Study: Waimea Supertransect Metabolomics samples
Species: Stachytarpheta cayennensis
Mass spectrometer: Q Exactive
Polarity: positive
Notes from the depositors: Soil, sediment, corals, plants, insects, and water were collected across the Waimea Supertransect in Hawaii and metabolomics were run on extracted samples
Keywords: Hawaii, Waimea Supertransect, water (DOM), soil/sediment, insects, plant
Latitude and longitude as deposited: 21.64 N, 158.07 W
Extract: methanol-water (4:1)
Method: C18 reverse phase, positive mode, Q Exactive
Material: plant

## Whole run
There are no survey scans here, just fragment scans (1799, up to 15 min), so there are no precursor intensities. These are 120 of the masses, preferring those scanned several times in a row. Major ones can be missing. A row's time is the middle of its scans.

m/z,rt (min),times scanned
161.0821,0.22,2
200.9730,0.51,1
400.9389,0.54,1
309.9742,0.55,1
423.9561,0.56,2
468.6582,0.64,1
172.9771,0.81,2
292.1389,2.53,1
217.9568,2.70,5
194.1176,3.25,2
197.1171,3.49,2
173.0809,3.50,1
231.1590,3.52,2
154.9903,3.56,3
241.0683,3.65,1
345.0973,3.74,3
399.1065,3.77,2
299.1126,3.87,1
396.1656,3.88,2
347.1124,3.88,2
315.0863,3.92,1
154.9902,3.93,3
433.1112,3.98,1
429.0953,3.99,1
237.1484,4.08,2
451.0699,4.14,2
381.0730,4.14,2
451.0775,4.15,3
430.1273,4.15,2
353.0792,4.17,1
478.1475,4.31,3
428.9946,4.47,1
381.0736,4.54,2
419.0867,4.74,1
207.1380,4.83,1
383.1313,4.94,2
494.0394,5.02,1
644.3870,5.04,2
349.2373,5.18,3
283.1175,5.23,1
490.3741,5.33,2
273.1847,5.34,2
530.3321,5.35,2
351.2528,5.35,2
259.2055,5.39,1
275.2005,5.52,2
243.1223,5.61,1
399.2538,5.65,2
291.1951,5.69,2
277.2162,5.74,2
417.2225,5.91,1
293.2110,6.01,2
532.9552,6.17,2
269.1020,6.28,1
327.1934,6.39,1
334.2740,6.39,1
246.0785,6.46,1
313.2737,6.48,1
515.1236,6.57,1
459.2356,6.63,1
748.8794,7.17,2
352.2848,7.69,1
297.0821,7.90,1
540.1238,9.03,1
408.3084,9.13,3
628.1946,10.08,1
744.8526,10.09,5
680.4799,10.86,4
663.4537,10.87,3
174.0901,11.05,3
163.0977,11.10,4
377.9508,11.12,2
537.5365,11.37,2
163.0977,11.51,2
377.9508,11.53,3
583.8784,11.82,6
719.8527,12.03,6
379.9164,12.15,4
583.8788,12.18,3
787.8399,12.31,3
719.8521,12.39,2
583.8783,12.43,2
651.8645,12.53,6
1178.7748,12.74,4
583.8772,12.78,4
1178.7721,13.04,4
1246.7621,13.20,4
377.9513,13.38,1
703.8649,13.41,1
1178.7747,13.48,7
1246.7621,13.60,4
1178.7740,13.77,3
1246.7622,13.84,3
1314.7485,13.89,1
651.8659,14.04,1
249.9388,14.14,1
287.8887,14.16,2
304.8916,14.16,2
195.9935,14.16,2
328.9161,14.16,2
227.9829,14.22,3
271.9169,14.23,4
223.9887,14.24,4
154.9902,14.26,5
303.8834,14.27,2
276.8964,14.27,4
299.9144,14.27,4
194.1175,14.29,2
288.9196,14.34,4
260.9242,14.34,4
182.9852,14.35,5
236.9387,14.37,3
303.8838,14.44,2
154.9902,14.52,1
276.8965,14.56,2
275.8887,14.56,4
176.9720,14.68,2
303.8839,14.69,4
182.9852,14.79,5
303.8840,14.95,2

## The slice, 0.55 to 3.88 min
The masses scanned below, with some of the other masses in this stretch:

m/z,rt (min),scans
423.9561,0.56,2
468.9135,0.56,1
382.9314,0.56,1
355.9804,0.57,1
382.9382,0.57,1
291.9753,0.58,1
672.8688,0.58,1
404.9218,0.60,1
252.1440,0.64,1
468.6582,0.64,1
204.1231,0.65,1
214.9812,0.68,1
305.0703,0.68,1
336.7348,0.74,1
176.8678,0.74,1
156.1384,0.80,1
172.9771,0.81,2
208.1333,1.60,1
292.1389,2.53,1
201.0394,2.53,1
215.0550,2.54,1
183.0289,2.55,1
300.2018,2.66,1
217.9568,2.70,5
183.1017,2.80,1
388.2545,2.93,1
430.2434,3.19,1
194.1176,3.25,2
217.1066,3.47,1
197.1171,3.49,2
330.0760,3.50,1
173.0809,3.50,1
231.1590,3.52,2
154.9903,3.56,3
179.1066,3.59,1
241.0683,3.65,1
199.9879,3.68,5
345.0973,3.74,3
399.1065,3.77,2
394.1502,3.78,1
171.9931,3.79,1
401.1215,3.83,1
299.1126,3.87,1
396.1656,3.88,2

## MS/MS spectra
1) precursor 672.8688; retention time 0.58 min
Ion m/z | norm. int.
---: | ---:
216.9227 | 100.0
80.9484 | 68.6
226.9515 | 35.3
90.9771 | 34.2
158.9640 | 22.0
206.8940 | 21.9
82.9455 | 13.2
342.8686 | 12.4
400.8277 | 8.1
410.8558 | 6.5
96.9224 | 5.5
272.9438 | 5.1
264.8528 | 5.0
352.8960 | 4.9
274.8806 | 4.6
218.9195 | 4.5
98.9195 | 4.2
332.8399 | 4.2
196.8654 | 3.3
Reads as inorganic or metal-containing ion. Estimated probability 0.80.

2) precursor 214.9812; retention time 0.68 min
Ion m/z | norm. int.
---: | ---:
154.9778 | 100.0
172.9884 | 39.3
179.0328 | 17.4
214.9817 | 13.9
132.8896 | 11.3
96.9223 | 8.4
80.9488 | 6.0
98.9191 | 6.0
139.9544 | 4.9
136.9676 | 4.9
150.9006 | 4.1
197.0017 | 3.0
Reads as inorganic or metal-containing ion. Estimated probability 0.80.

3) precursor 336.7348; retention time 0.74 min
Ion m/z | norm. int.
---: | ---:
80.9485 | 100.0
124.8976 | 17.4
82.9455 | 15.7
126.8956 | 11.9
Reads as inorganic or metal-containing ion. Estimated probability 0.80.

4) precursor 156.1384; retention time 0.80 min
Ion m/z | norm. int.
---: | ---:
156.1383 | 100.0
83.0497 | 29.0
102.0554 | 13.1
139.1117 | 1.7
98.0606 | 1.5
The ion is C9H18NO+. Estimated probability 1.00.
Peak assignments:
  156.1383: precursor
  139.1117: C9H15O+
  98.0606: C5H8NO+
  83.0497: C5H7O+

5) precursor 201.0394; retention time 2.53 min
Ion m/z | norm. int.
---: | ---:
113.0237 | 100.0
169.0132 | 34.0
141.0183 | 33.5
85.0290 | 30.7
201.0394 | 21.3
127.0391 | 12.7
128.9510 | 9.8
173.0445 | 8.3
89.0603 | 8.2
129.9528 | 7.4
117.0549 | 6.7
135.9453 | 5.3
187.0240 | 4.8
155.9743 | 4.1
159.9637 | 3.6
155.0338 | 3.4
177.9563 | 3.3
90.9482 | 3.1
The ion is C8H9O6+. Estimated probability 0.99.
Peak assignments:
  201.0394: precursor
  187.0240: C7H7O6+
  173.0445: C7H9O5+
  169.0132: C7H5O5+
  141.0183: C6H5O4+
  127.0391: C6H7O3+
  117.0549: C5H9O3+
  113.0237: C5H5O3+
  85.0290: C4H5O2+

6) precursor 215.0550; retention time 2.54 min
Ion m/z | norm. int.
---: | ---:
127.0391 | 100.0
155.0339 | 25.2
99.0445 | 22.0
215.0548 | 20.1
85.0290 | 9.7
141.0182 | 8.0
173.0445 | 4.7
The ion is C9H11O6+. Estimated probability 0.91.
Peak assignments:
  215.0548: precursor
  173.0445: C7H9O5+
  155.0339: C7H7O4+
  141.0182: C6H5O4+
  127.0391: C6H7O3+
  99.0445: C5H7O2+
  85.0290: C4H5O2+

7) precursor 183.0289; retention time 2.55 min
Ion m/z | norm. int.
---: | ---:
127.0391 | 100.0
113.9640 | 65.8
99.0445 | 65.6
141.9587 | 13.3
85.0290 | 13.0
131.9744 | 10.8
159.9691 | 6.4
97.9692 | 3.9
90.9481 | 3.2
The ion is C8H7O5+. Estimated probability 0.97.
Peak assignments:
  127.0391: C6H7O3+
  99.0445: C5H7O2+
  85.0290: C4H5O2+

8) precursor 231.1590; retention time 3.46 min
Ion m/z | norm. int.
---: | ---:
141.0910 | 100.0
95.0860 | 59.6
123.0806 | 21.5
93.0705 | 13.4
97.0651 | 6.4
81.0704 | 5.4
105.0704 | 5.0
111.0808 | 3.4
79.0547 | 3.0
Ion C12H23O4+, likely [M+H]+ of C12H22O4; structure open. Estimated probability 0.98.
Peak assignments:
  141.0910: C8H13O2+
  123.0806: C8H11O+
  105.0704: C8H9+
  97.0651: C6H9O+
  95.0860: C7H11+
  93.0705: C7H9+
  81.0704: C6H9+

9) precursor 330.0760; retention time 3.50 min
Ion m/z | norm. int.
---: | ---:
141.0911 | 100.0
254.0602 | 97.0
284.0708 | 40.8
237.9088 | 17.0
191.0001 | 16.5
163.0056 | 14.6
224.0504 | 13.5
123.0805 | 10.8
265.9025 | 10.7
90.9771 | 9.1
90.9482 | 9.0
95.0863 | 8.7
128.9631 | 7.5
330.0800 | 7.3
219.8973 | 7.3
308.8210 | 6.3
Losses from the precursor: CH2O2 to 284.0708. Tentative formulas, best first: C12H16N3O6S+, score 0.21. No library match.

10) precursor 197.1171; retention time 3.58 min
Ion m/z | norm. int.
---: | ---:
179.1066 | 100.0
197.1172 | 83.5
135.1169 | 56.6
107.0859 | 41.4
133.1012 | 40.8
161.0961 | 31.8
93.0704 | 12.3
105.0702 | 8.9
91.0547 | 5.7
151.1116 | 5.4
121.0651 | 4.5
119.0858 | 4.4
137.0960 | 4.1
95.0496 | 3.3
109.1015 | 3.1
C11H16O3, seen as [M+H]+. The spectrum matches Loliolide, CC1(C)CC(O)CC2(C)OC(=O)C=C12 (MSI level 2).
Peak assignments:
  197.1172: precursor
  179.1066: C11H15O2+
  161.0961: C11H13O+
  151.1116: C10H15O+
  137.0960: C9H13O+
  135.1169: C10H15+
  133.1012: C10H13+
  121.0651: C8H9O+
  119.0858: C9H11+
  109.1015: C8H13+
  107.0859: C8H11+
  105.0702: C8H9+
  95.0496: C6H7O+
  93.0704: C7H9+
  91.0547: C7H7+

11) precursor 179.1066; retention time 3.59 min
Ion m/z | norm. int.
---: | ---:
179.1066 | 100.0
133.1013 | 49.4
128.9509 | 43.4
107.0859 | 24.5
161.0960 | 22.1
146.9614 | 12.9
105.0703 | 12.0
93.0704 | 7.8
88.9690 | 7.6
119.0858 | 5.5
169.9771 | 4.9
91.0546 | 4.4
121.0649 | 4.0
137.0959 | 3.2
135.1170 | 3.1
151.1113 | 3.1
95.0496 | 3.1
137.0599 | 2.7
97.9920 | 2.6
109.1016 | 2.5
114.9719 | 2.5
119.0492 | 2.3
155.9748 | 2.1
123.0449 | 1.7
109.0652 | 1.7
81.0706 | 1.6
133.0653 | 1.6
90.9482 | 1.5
The ion is C11H15O2+. Estimated probability 1.00.
Peak assignments:
  179.1066: precursor
  161.0960: C11H13O+
  151.1113: C10H15O+
  137.0959: C9H13O+
  137.0599: C8H9O2+
  135.1170: C10H15+
  133.1013: C10H13+
  121.0649: C8H9O+
  119.0858: C9H11+
  119.0492: C8H7O+
  109.1016: C8H13+
  107.0859: C8H11+
  105.0703: C8H9+
  95.0496: C6H7O+
  93.0704: C7H9+
  91.0546: C7H7+

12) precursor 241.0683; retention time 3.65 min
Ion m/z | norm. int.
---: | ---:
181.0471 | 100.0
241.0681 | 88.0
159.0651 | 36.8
C9H14O6, seen as [M+Na]+; assigned to triacetin, CC(=O)OCC(COC(C)=O)OC(C)=O. Estimated probability 0.91. Likely class: Glycerolipids.
Possible structures for C9H14O6 [M+Na]+ (probability):
  triacetin, CC(=O)OCC(COC(C)=O)OC(C)=O: 0.91
  something else: 0.09
Peak assignments:
  241.0681: precursor
  181.0471: C7H10NaO4+
  159.0651: C7H11O4+

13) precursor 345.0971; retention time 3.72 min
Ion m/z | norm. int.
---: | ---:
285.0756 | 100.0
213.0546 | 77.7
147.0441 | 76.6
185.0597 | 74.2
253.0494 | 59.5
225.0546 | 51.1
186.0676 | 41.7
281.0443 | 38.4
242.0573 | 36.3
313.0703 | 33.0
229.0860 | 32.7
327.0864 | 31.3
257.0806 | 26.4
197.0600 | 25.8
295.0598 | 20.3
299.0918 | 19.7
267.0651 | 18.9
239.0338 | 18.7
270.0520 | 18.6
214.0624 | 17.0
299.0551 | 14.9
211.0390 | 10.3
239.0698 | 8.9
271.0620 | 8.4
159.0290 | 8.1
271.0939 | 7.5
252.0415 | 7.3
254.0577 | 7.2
The ion is C18H17O7+. Estimated probability 1.00.
Peak assignments:
  327.0864: C18H15O6+
  313.0703: C17H13O6+
  299.0918: C17H15O5+
  299.0551: C16H11O6+
  295.0598: C17H11O5+
  285.0756: C16H13O5+
  281.0443: C16H9O5+
  270.0520: C15H10O5+•
  267.0651: C16H11O4+
  257.0806: C15H13O4+
  253.0494: C15H9O4+
  242.0573: C14H10O4+•
  239.0698: C15H11O3+
  229.0860: C14H13O3+
  225.0546: C14H9O3+
  214.0624: C13H10O3+•
  213.0546: C13H9O3+
  211.0390: C13H7O3+
  197.0600: C13H9O2+
  186.0676: C12H10O2+•
  185.0597: C12H9O2+
  159.0290: C6H7O5+
  147.0441: C9H7O2+

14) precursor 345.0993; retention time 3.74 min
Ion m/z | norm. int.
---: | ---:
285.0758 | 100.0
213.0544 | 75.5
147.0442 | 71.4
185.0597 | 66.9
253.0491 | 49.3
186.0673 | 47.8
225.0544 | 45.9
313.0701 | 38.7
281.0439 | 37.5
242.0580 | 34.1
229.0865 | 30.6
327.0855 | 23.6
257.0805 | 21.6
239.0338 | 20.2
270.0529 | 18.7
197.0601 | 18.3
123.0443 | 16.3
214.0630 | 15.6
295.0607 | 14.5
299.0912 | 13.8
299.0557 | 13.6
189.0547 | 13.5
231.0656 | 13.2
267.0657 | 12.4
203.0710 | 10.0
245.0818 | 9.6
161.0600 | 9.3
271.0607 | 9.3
Formula: undetermined. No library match.

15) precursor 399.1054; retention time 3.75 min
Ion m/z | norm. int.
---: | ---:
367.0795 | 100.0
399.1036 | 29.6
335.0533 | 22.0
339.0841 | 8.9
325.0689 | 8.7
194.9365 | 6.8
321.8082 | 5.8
Tentative composition C19H20NaO8+. Estimated probability 0.84.
Possible structures for C19H20O8 [M+Na]+ (probability):
  Pseudoplacodiolic acid, COC12CC(=O)C(C(C)=O)=C(O)C1(C)c1c(O)c(C)c(O)c(C(C)=O)c1O2: 0.11
  something else: 0.89
Peak assignments:
  399.1036: precursor
  367.0795: C18H16NaO7+
  339.0841: C17H16NaO6+
  325.0689: C16H14NaO6+

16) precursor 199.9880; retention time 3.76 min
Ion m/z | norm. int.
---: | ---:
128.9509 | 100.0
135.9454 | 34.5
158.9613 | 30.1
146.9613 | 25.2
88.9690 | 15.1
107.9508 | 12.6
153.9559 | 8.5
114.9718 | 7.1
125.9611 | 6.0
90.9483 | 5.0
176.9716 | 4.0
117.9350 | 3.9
Reads as inorganic or metal-containing ion. Estimated probability 0.80.

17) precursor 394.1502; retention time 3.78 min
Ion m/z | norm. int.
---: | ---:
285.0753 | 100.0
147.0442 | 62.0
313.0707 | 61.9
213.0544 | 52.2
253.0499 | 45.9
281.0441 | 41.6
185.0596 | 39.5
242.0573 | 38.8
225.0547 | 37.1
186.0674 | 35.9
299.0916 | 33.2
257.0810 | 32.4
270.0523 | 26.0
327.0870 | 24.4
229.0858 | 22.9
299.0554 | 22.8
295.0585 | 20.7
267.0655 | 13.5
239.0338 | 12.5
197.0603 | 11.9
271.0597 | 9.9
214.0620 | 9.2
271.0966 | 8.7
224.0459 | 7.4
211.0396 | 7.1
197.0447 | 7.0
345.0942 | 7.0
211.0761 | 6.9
Tentative composition C19H24NO8+. Estimated probability 0.80.
Peak assignments:
  327.0870: C18H15O6+
  313.0707: C17H13O6+
  299.0916: C17H15O5+
  299.0554: C16H11O6+
  281.0441: C16H9O5+
  271.0966: C16H15O4+
  267.0655: C16H11O4+
  257.0810: C15H13O4+
  242.0573: C14H10O4+•
  229.0858: C14H13O3+
  213.0544: C13H9O3+
  211.0761: C14H11O2+
  211.0396: C13H7O3+
  197.0603: C13H9O2+
  197.0447: C9H9O5+
  186.0674: C12H10O2+•
  185.0596: C12H9O2+
  147.0442: C9H7O2+

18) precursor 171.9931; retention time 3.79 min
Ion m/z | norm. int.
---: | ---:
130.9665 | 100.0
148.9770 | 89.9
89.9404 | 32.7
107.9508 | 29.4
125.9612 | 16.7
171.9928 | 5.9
Reads as inorganic or metal-containing ion. Estimated probability 0.80.

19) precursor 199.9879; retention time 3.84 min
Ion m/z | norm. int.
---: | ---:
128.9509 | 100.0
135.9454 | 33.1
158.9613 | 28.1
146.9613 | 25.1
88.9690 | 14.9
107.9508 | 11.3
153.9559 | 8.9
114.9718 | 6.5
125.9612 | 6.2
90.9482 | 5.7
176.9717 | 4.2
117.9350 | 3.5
Reads as inorganic or metal-containing ion. Estimated probability 0.80.

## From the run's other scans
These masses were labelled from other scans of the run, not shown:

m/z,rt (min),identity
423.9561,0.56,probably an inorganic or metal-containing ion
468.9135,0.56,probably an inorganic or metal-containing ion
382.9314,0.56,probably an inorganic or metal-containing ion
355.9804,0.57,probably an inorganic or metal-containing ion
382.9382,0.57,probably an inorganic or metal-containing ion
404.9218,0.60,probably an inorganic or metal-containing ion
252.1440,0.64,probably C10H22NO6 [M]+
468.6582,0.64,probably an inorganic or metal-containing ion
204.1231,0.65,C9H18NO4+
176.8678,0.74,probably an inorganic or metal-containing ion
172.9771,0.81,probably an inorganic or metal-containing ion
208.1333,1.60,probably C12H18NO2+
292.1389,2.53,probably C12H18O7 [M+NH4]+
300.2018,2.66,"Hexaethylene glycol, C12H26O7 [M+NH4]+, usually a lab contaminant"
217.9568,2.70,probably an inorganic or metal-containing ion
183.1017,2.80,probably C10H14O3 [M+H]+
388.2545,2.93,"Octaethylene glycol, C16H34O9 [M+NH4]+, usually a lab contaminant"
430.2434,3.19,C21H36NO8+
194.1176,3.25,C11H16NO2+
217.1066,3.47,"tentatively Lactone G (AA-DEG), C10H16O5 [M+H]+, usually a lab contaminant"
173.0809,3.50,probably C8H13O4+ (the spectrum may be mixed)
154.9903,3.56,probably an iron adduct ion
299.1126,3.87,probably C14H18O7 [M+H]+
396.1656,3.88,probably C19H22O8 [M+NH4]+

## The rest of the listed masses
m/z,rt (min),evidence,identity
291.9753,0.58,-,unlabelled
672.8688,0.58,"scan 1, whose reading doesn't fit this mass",unlabelled
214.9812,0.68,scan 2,probably an inorganic or metal-containing ion
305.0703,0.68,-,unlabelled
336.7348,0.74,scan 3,probably an inorganic or metal-containing ion
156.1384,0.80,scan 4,C9H18NO+
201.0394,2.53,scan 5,C8H9O6+
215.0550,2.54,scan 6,C9H11O6+
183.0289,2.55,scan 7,C8H7O5+
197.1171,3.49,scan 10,"putatively Loliolide, C11H16O3 [M+H]+"
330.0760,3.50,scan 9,unlabelled
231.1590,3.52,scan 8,probably C12H22O4 [M+H]+
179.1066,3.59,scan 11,C11H15O2+
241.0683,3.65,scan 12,"triacetin, C9H14O6 [M+Na]+"
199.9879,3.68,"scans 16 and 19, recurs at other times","probably an inorganic or metal-containing ion (perhaps background, or a peak's tail)"
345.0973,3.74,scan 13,C18H17O7+
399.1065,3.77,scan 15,tentatively C19H20NaO8+
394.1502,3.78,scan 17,tentatively C19H24NO8+
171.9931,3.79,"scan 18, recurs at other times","probably an inorganic or metal-containing ion (perhaps background, or a peak's tail)"
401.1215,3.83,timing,probably [M+Na]+ of the molecule that gives 396.1656 (C19H22O8)

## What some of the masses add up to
- At 3.88 min, 2 masses probably come from one molecule, C19H22O8: 396.1656 [M+NH4]+ and 401.1215 [M+Na]+.